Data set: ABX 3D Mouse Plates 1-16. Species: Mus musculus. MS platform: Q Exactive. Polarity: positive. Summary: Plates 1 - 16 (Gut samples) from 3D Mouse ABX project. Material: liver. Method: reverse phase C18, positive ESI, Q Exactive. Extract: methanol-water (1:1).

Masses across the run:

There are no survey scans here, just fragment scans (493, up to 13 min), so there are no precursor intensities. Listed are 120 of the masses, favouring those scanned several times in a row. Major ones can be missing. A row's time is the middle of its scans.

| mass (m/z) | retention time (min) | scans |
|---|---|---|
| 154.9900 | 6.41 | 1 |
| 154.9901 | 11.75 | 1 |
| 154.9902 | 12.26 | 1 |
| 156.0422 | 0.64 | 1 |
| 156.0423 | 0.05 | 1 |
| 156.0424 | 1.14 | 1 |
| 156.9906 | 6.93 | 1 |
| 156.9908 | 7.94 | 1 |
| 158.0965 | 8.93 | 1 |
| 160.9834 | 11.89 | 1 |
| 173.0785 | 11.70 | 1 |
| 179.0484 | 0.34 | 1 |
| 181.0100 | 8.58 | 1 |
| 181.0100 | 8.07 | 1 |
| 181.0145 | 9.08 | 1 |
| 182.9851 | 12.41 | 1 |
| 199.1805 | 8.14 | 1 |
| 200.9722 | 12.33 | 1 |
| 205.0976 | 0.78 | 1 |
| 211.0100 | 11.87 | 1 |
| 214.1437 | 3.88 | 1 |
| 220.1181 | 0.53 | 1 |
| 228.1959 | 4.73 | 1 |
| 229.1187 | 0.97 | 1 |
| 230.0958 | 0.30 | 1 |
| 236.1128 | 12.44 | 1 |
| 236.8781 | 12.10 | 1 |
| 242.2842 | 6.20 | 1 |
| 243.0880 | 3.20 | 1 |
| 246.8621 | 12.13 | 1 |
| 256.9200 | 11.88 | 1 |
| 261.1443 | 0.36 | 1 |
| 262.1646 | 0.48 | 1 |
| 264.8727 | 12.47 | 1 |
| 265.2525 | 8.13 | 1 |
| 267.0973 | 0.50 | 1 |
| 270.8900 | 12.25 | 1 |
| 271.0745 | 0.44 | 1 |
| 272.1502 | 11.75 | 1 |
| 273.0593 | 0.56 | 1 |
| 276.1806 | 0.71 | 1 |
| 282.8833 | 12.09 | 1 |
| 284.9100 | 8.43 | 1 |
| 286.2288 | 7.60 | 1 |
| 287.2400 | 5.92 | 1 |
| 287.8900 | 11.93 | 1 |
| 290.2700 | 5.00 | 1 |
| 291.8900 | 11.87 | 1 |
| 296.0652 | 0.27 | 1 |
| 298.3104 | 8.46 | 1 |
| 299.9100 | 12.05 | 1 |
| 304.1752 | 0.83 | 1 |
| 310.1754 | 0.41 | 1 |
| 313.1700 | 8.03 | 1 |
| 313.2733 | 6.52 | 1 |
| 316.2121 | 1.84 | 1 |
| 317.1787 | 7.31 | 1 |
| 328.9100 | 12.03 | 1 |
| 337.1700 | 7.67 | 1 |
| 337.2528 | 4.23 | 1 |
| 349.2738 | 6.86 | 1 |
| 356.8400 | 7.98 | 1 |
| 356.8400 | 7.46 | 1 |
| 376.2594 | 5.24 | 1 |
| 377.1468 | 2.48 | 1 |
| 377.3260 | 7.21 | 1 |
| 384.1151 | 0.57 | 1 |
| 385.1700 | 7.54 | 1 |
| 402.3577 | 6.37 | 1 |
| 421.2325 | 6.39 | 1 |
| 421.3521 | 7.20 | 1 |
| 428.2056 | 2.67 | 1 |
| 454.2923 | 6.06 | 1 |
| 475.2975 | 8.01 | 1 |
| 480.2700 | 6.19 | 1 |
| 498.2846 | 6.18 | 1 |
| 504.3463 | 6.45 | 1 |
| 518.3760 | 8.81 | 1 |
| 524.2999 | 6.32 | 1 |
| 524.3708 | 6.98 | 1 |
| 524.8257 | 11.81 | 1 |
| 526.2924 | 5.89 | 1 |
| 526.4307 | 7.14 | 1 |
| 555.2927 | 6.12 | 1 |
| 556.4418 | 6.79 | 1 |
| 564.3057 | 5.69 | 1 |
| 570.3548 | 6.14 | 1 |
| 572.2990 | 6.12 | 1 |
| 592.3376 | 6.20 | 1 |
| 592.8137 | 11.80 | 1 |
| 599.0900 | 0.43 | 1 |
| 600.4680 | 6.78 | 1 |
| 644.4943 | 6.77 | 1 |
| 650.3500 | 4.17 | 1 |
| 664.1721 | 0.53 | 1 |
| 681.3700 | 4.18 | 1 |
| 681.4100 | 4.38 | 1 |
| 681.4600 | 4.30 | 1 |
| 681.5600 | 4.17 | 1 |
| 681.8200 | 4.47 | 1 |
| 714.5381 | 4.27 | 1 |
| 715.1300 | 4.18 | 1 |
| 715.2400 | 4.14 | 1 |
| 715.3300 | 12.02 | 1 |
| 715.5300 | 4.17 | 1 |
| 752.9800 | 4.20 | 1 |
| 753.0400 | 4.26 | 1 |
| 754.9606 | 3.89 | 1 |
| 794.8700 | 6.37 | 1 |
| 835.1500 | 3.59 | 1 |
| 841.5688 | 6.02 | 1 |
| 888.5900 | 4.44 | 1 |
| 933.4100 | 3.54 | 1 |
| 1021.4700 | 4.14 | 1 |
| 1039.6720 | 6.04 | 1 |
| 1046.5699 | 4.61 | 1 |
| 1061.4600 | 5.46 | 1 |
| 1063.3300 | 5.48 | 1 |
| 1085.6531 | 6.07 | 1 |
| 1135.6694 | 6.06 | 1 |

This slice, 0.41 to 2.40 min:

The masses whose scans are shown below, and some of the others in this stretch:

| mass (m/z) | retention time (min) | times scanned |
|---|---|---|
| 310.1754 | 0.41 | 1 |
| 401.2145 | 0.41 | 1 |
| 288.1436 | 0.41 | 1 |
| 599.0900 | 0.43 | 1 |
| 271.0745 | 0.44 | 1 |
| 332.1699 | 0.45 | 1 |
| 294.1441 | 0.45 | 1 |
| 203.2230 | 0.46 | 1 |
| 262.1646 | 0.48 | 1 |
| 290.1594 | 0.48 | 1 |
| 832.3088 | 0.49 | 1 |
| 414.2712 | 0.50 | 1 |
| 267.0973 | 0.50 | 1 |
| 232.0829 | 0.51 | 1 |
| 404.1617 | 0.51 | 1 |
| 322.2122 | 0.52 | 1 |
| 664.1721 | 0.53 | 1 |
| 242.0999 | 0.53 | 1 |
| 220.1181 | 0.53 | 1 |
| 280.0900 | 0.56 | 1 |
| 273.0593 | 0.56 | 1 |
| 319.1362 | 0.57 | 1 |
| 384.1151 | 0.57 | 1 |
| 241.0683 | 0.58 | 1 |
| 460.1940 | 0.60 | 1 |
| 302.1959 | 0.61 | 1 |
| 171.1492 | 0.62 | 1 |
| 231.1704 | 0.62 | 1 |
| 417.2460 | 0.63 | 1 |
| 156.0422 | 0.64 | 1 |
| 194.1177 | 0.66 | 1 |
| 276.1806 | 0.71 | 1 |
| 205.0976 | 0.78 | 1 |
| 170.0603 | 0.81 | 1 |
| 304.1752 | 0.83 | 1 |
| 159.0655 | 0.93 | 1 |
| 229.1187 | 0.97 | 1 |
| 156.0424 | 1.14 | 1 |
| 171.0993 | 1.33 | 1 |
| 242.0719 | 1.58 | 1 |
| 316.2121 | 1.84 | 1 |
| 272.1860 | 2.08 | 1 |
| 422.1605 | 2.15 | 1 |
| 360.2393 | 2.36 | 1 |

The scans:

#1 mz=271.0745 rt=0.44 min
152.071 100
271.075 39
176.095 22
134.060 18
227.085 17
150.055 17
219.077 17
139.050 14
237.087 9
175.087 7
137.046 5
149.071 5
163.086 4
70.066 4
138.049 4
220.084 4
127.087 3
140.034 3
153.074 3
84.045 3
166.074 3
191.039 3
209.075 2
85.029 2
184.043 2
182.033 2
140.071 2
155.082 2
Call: Best ion formula, uncertain: C11H15N2O4S+.
Peak formulas, by exact mass:
- 70.066 = C4H8N+
- 134.060 = C8H8NO+
- 139.050 = C6H7N2O2+
- 149.071 = C8H9N2O+
- 150.055 = C8H8NO2+
- 152.071 = C8H10NO2+
- 163.086 = C9H11N2O+
- 175.087 = C10H11N2O+ (CH4O3S lost)
- 176.095 = C10H12N2O+•
- 219.077 = C11H11N2O3+
- 227.085 = C10H15N2O2S+ (CO2 lost)
- 237.087 = C11H13N2O4+ (H2S lost)
- 271.075 = C11H15N2O4S+ precursor
Candidates for C11H14N2O4S [M+H]+, with the chance of each:
- Cc1ncc(CO)c(C2NC(C(=O)O)CS2)c1O, p=0.50
- something else, p=0.50

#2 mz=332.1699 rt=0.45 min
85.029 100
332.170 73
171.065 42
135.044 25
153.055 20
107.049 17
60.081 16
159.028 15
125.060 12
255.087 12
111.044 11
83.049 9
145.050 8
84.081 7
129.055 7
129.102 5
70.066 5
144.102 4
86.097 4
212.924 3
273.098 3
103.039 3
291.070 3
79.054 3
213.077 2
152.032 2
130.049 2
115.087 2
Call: A weak lead: CAR 8:2;O3, C15H25NO7, [M+H]+.
Peak formulas, by exact mass:
- 60.081 = C3H10N+
- 70.066 = C4H8N+
- 83.049 = C5H7O+
- 84.081 = C5H10N+
- 85.029 = C4H5O2+
- 86.097 = C5H12N+
- 107.049 = C7H7O+
- 111.044 = C6H7O2+
- 125.060 = C7H9O2+
- 129.055 = C6H9O3+
- 135.044 = C8H7O2+
- 144.102 = C7H14NO2+
- 145.050 = C6H9O4+
- 153.055 = C8H9O3+
- 159.028 = C6H7O5+
- 171.065 = C8H11O4+
- 255.087 = C12H15O6+
- 332.170 = C15H26NO7+ precursor

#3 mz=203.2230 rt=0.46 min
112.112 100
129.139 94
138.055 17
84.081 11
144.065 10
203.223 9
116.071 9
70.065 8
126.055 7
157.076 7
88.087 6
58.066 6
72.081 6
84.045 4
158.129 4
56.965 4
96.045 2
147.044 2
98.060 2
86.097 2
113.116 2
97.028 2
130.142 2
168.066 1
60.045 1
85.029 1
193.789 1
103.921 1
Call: [M+H]+ of C10H26N4, probably Spermine, NCCCNCCCCNCCCN.

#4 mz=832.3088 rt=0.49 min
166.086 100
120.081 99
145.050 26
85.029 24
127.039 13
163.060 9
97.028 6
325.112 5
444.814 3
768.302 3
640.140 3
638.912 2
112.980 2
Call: Best ion formula, uncertain: C33H54NO23+.
Peak formulas, by exact mass:
- 85.029 = C4H5O2+
- 97.028 = C5H5O2+
- 120.081 = C8H10N+
- 127.039 = C6H7O3+
- 145.050 = C6H9O4+
- 163.060 = C6H11O5+
- 166.086 = C9H12NO2+
- 325.112 = C12H21O10+

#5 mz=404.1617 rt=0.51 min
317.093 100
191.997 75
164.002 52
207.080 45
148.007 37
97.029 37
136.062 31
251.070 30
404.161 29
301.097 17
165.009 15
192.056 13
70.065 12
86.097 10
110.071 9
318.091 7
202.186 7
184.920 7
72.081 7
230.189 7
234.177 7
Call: Fragments with one fitting formula: 136.062 C5H6N5+, 110.071 C5H8N3+, 97.029 C5H5O2+, 86.097 C5H12N+, 72.081 C4H10N+, 70.065 C4H8N+. Possible markers: 136.062 (protonated adenine).

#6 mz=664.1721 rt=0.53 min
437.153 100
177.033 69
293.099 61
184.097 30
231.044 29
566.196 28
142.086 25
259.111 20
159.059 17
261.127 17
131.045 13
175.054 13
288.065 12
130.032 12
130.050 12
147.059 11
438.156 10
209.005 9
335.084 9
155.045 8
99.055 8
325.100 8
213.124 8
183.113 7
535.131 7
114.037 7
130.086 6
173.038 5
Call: Mass differences fit H3PO4 to 566.196. Fragments with one fitting formula: 155.045 C6H7N2O3+, 142.086 C7H12NO2+, 130.086 C6H12NO2+, 130.050 C5H8NO3+, 99.055 C4H7N2O+.

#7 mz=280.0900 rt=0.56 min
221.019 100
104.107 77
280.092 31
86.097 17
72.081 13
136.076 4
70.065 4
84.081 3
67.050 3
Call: Best ion formula, uncertain: C7H14N5O7+. Possibly formed in the source.
Peak formulas, by exact mass:
- 72.081 = C4H10N+
- 86.097 = C5H12N+
- 104.107 = C5H14NO+
- 280.092 = C7H14N5O7+ precursor

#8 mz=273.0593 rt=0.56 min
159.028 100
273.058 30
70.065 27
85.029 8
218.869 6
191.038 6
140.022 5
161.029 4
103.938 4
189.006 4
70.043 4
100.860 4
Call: Likely formula C10H10N4O4 ([M+Na]+, ion C10H10N4NaO4+).
Peak formulas, by exact mass:
- 70.065 = C4H8N+
- 85.029 = C4H5O2+
- 159.028 = C5H4N4NaO+
- 273.058 = C10H10N4NaO4+ precursor
Candidates for C10H10N4O4 [M+Na]+, with the chance of each:
- O=c1[nH]cnc2c1ncn2C1OC(CO)C2OC21, p=0.09
- O=c1[nH]cnc2c1ncn2C1OC(CO)=CC1O, p=0.03
- something else, p=0.88

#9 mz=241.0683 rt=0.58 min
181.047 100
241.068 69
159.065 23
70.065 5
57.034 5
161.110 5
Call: [M+Na]+ of C9H14O6, probably triacetin, CC(=O)OCC(COC(C)=O)OC(C)=O. Likely class: Glycerolipids.
Peak formulas, by exact mass:
- 57.034 = C3H5O+
- 159.065 = C7H11O4+ (C2H3NaO2 lost)
- 181.047 = C7H10NaO4+ (C2H4O2 lost)
- 241.068 = C9H14NaO6+ precursor
Candidates for C9H14O6 [M+Na]+, with the chance of each:
- triacetin, CC(=O)OCC(COC(C)=O)OC(C)=O, p=0.78
- something else, p=0.22

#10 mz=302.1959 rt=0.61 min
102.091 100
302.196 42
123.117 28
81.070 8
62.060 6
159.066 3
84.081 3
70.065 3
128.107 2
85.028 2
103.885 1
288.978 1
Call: Tentatively CC1(C)CC(OC(=O)CCC(=O)O)CC(C)(C)N1CCO (C15H27NO5, [M+H]+).
Peak formulas, by exact mass:
- 62.060 = C2H8NO+
- 81.070 = C6H9+
- 102.091 = C5H12NO+
- 123.117 = C9H15+
- 302.196 = C15H28NO5+ precursor
Candidates for C15H27NO5 [M+H]+, with the chance of each:
- CC1(C)CC(OC(=O)CCC(=O)O)CC(C)(C)N1CCO, p=0.65
- CC1(C)CC(O)CC(C)(C)N1CCOC(=O)CCC(=O)O, p=0.05
- CCON1C(C)(C)CC(OC(=O)CCC(=O)O)CC1(C)C, p=0.04
- CC(O)N1C(C)(C)CC(OC(=O)CCC(=O)O)CC1(C)C, p=0.03
- something else, p=0.23

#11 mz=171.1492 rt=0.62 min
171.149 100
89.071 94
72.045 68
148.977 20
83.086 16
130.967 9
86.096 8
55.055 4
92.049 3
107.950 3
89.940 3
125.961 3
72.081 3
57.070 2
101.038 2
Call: Likely formula C9H18N2O ([M+H]+, ion C9H19N2O+).
Peak formulas, by exact mass:
- 55.055 = C4H7+
- 72.045 = C3H6NO+ (C6H13N lost)
- 83.086 = C6H11+ (C3H8N2O lost)
- 86.096 = C5H12N+ (C4H7NO lost)
- 89.071 = C3H9N2O+ (C6H10 lost)
- 171.149 = C9H19N2O+ precursor
Candidates for C9H18N2O [M+H]+, with the chance of each:
- 3-Cyclohexyl-1,1-dimethylurea, CN(C)C(=O)NC1CCCCC1, p=0.28
- something else, p=0.72

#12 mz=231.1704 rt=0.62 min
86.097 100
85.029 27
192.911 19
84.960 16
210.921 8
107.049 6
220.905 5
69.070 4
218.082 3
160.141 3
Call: Best ion formula, uncertain: C11H23N2O3+. Likely class: Carboxylic acids and derivatives.
Peak formulas, by exact mass:
- 85.029 = C4H5O2+
- 86.097 = C5H12N+
- 107.049 = C7H7O+
Candidates for C11H22N2O3 [M+H]+, with the chance of each:
- Leucylvaline, CC(C)CC(N)C(=O)NC(C(=O)O)C(C)C, p=0.09
- H-Ile-Val-OH, CCC(C)C(N)C(=O)NC(C(=O)O)C(C)C, p=0.09
- something else, p=0.82

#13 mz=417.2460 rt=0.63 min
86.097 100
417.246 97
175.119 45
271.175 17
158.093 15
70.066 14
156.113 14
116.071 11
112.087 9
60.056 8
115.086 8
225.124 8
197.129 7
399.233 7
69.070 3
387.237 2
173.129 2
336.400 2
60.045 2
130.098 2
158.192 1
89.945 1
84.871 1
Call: Likely formula C17H32N6O6 ([M+H]+, ion C17H33N6O6+). Likely class: Polypeptides.
Peak formulas, by exact mass:
- 70.066 = C4H8N+
- 86.097 = C5H12N+
- 112.087 = C5H10N3+
- 115.086 = C5H11N2O+
- 116.071 = C5H10NO2+
- 156.113 = C7H14N3O+
- 158.093 = C6H12N3O2+
- 175.119 = C6H15N4O2+
- 197.129 = C10H17N2O2+
- 225.124 = C11H17N2O3+
- 417.246 = C17H33N6O6+ precursor
Candidates for C17H32N6O6 [M+H]+, with the chance of each:
- glutamylleucylarginine, CC(C)CC(NC(=O)C(N)CCC(=O)O)C(=O)NC(CCCN=C(N)N)C(=O)O, p=0.09
- CC(C)CC(NC(=O)CCC(N)C(=O)O)C(=O)NC(CCCN=C(N)N)C(=O)O, p=0.06
- leucylglutamylarginine, CC(C)CC(N)C(=O)NC(CCC(=O)O)C(=O)NC(CCCN=C(N)N)C(=O)O, p=0.04
- something else, p=0.81

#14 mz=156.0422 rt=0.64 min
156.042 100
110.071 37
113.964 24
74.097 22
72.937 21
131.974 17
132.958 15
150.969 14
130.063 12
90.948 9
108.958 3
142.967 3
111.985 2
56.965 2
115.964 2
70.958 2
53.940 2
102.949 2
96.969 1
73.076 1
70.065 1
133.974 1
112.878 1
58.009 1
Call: Likely inorganic or metal-containing ion. This scan alone may not settle the call.

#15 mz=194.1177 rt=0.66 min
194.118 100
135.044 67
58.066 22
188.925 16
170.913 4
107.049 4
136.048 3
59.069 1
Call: [M]+ of C11H16NO2; a weak lead is (4-carboxyphenyl)methyl-trimethylazanium, C[N+](C)(C)Cc1ccc(C(=O)O)cc1 or something close to it. Likely class: Benzene and substituted derivatives.
Peak formulas, by exact mass:
- 58.066 = C3H8N+
- 107.049 = C7H7O+ (C4H9NO lost)
- 135.044 = C8H7O2+ (C3H9N lost)
- 194.118 = C11H16NO2+ precursor
Candidates for C11H16NO2 [M]+, with the chance of each:
- (4-carboxyphenyl)methyl-trimethylazanium, C[N+](C)(C)Cc1ccc(C(=O)O)cc1, p=0.43
- (3-carboxyphenyl)methyl-trimethylazanium, C[N+](C)(C)Cc1cccc(C(=O)O)c1, p=0.03
- something else, p=0.54

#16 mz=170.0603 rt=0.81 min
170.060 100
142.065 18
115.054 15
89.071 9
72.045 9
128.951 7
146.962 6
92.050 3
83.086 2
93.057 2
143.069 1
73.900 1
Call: Tentatively Indoleacrylic acid, O=C(O)C=Cc1c[nH]c2ccccc12 (C11H9NO2, [M+H-H2O]+).

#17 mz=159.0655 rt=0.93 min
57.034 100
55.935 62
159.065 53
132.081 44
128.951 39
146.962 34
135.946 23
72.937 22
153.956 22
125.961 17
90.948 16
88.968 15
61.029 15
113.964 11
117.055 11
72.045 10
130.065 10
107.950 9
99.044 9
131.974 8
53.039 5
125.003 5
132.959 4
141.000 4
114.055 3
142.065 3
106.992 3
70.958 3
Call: Best ion formula, uncertain: C7H11O4+.

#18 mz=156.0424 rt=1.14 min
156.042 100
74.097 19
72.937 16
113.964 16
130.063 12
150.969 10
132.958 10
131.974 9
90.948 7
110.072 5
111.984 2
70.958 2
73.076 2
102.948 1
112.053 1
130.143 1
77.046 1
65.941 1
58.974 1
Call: Likely inorganic or metal-containing ion. This scan alone may not settle the call.

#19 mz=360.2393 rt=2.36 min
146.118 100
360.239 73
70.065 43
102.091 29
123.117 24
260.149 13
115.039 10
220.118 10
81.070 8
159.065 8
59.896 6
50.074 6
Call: Best ion formula, uncertain: C18H34NO6+. This scan alone may not settle the call.
Peak formulas, by exact mass:
- 70.065 = C4H8N+
- 81.070 = C6H9+
- 102.091 = C5H12NO+
- 115.039 = C5H7O3+
- 123.117 = C9H15+
- 146.118 = C7H16NO2+
- 159.065 = C7H11O4+
- 220.118 = C9H18NO5+
- 260.149 = C12H22NO5+
- 360.239 = C18H34NO6+ precursor

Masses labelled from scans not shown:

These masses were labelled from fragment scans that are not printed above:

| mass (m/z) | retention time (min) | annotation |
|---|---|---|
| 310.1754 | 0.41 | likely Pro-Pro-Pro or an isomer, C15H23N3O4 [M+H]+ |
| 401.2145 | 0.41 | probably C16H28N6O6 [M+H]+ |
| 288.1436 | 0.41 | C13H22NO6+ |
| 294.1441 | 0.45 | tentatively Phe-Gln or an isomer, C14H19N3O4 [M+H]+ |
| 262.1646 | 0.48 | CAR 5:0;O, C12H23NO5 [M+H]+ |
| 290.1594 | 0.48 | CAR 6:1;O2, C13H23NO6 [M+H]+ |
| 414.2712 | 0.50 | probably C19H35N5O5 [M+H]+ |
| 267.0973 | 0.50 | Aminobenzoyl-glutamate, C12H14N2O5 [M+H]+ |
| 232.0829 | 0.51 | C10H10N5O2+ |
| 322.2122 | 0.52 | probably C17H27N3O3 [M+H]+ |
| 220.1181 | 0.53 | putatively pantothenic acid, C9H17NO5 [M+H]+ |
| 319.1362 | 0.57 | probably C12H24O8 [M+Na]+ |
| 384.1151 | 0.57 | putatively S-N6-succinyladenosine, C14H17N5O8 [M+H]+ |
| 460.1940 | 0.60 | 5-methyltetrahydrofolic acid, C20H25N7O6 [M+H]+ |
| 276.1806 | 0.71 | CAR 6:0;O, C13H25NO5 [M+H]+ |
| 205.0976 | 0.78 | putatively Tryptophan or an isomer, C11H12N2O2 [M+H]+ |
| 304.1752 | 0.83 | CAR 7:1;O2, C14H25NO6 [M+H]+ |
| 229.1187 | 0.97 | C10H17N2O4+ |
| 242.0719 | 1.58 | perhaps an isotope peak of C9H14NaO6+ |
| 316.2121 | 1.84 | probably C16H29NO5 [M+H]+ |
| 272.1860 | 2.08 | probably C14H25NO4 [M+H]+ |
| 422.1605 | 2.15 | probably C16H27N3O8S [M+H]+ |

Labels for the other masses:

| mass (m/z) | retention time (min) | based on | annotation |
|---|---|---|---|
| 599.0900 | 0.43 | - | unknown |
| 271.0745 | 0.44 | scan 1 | tentatively C11H15N2O4S+ |
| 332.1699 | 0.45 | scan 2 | tentatively CAR 8:2;O3, C15H25NO7 [M+H]+ |
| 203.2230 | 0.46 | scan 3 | likely Spermine, C10H26N4 [M+H]+ |
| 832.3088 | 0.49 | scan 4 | tentatively C33H54NO23+ |
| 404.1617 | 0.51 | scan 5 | unknown |
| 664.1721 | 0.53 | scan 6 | unknown |
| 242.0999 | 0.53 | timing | probably [M+Na]+ of the molecule that gives 220.1181 (putatively pantothenic acid) |
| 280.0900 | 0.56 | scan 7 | tentatively C7H14N5O7+ |
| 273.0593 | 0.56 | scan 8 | probably C10H10N4O4 [M+Na]+ |
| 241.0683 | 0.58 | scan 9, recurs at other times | likely triacetin, C9H14O6 [M+Na]+ (perhaps background, or a peak's tail) |
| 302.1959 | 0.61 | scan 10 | tentatively CC1(C)CC(OC(=O)CCC(=O)O)CC(C)(C)N1CCO, C15H27NO5 [M+H]+, usually a lab contaminant |
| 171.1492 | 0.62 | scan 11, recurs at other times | probably C9H18N2O [M+H]+ (perhaps background, or a peak's tail) |
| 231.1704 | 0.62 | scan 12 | tentatively C11H23N2O3+ |
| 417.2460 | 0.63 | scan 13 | probably C17H32N6O6 [M+H]+ |
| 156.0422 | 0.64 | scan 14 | probably an inorganic or metal-containing ion |
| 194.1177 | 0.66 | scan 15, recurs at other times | tentatively (4-carboxyphenyl)methyl-trimethylazanium or an isomer, C11H16NO2 [M]+, usually a lab contaminant (perhaps background, or a peak's tail) |
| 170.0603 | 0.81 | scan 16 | tentatively Indoleacrylic acid, C11H9NO2 [M+H-H2O]+ |
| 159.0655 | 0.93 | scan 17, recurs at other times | tentatively C7H11O4+ (perhaps background, or a peak's tail) |
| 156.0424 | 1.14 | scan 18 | probably an inorganic or metal-containing ion |
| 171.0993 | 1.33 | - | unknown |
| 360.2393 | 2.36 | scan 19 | tentatively C18H34NO6+ |

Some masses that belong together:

- At 0.53 min, 2 masses probably come from one molecule, putatively pantothenic acid (C9H17NO5): 220.1181 [M+H]+ and 242.0999 [M+Na]+.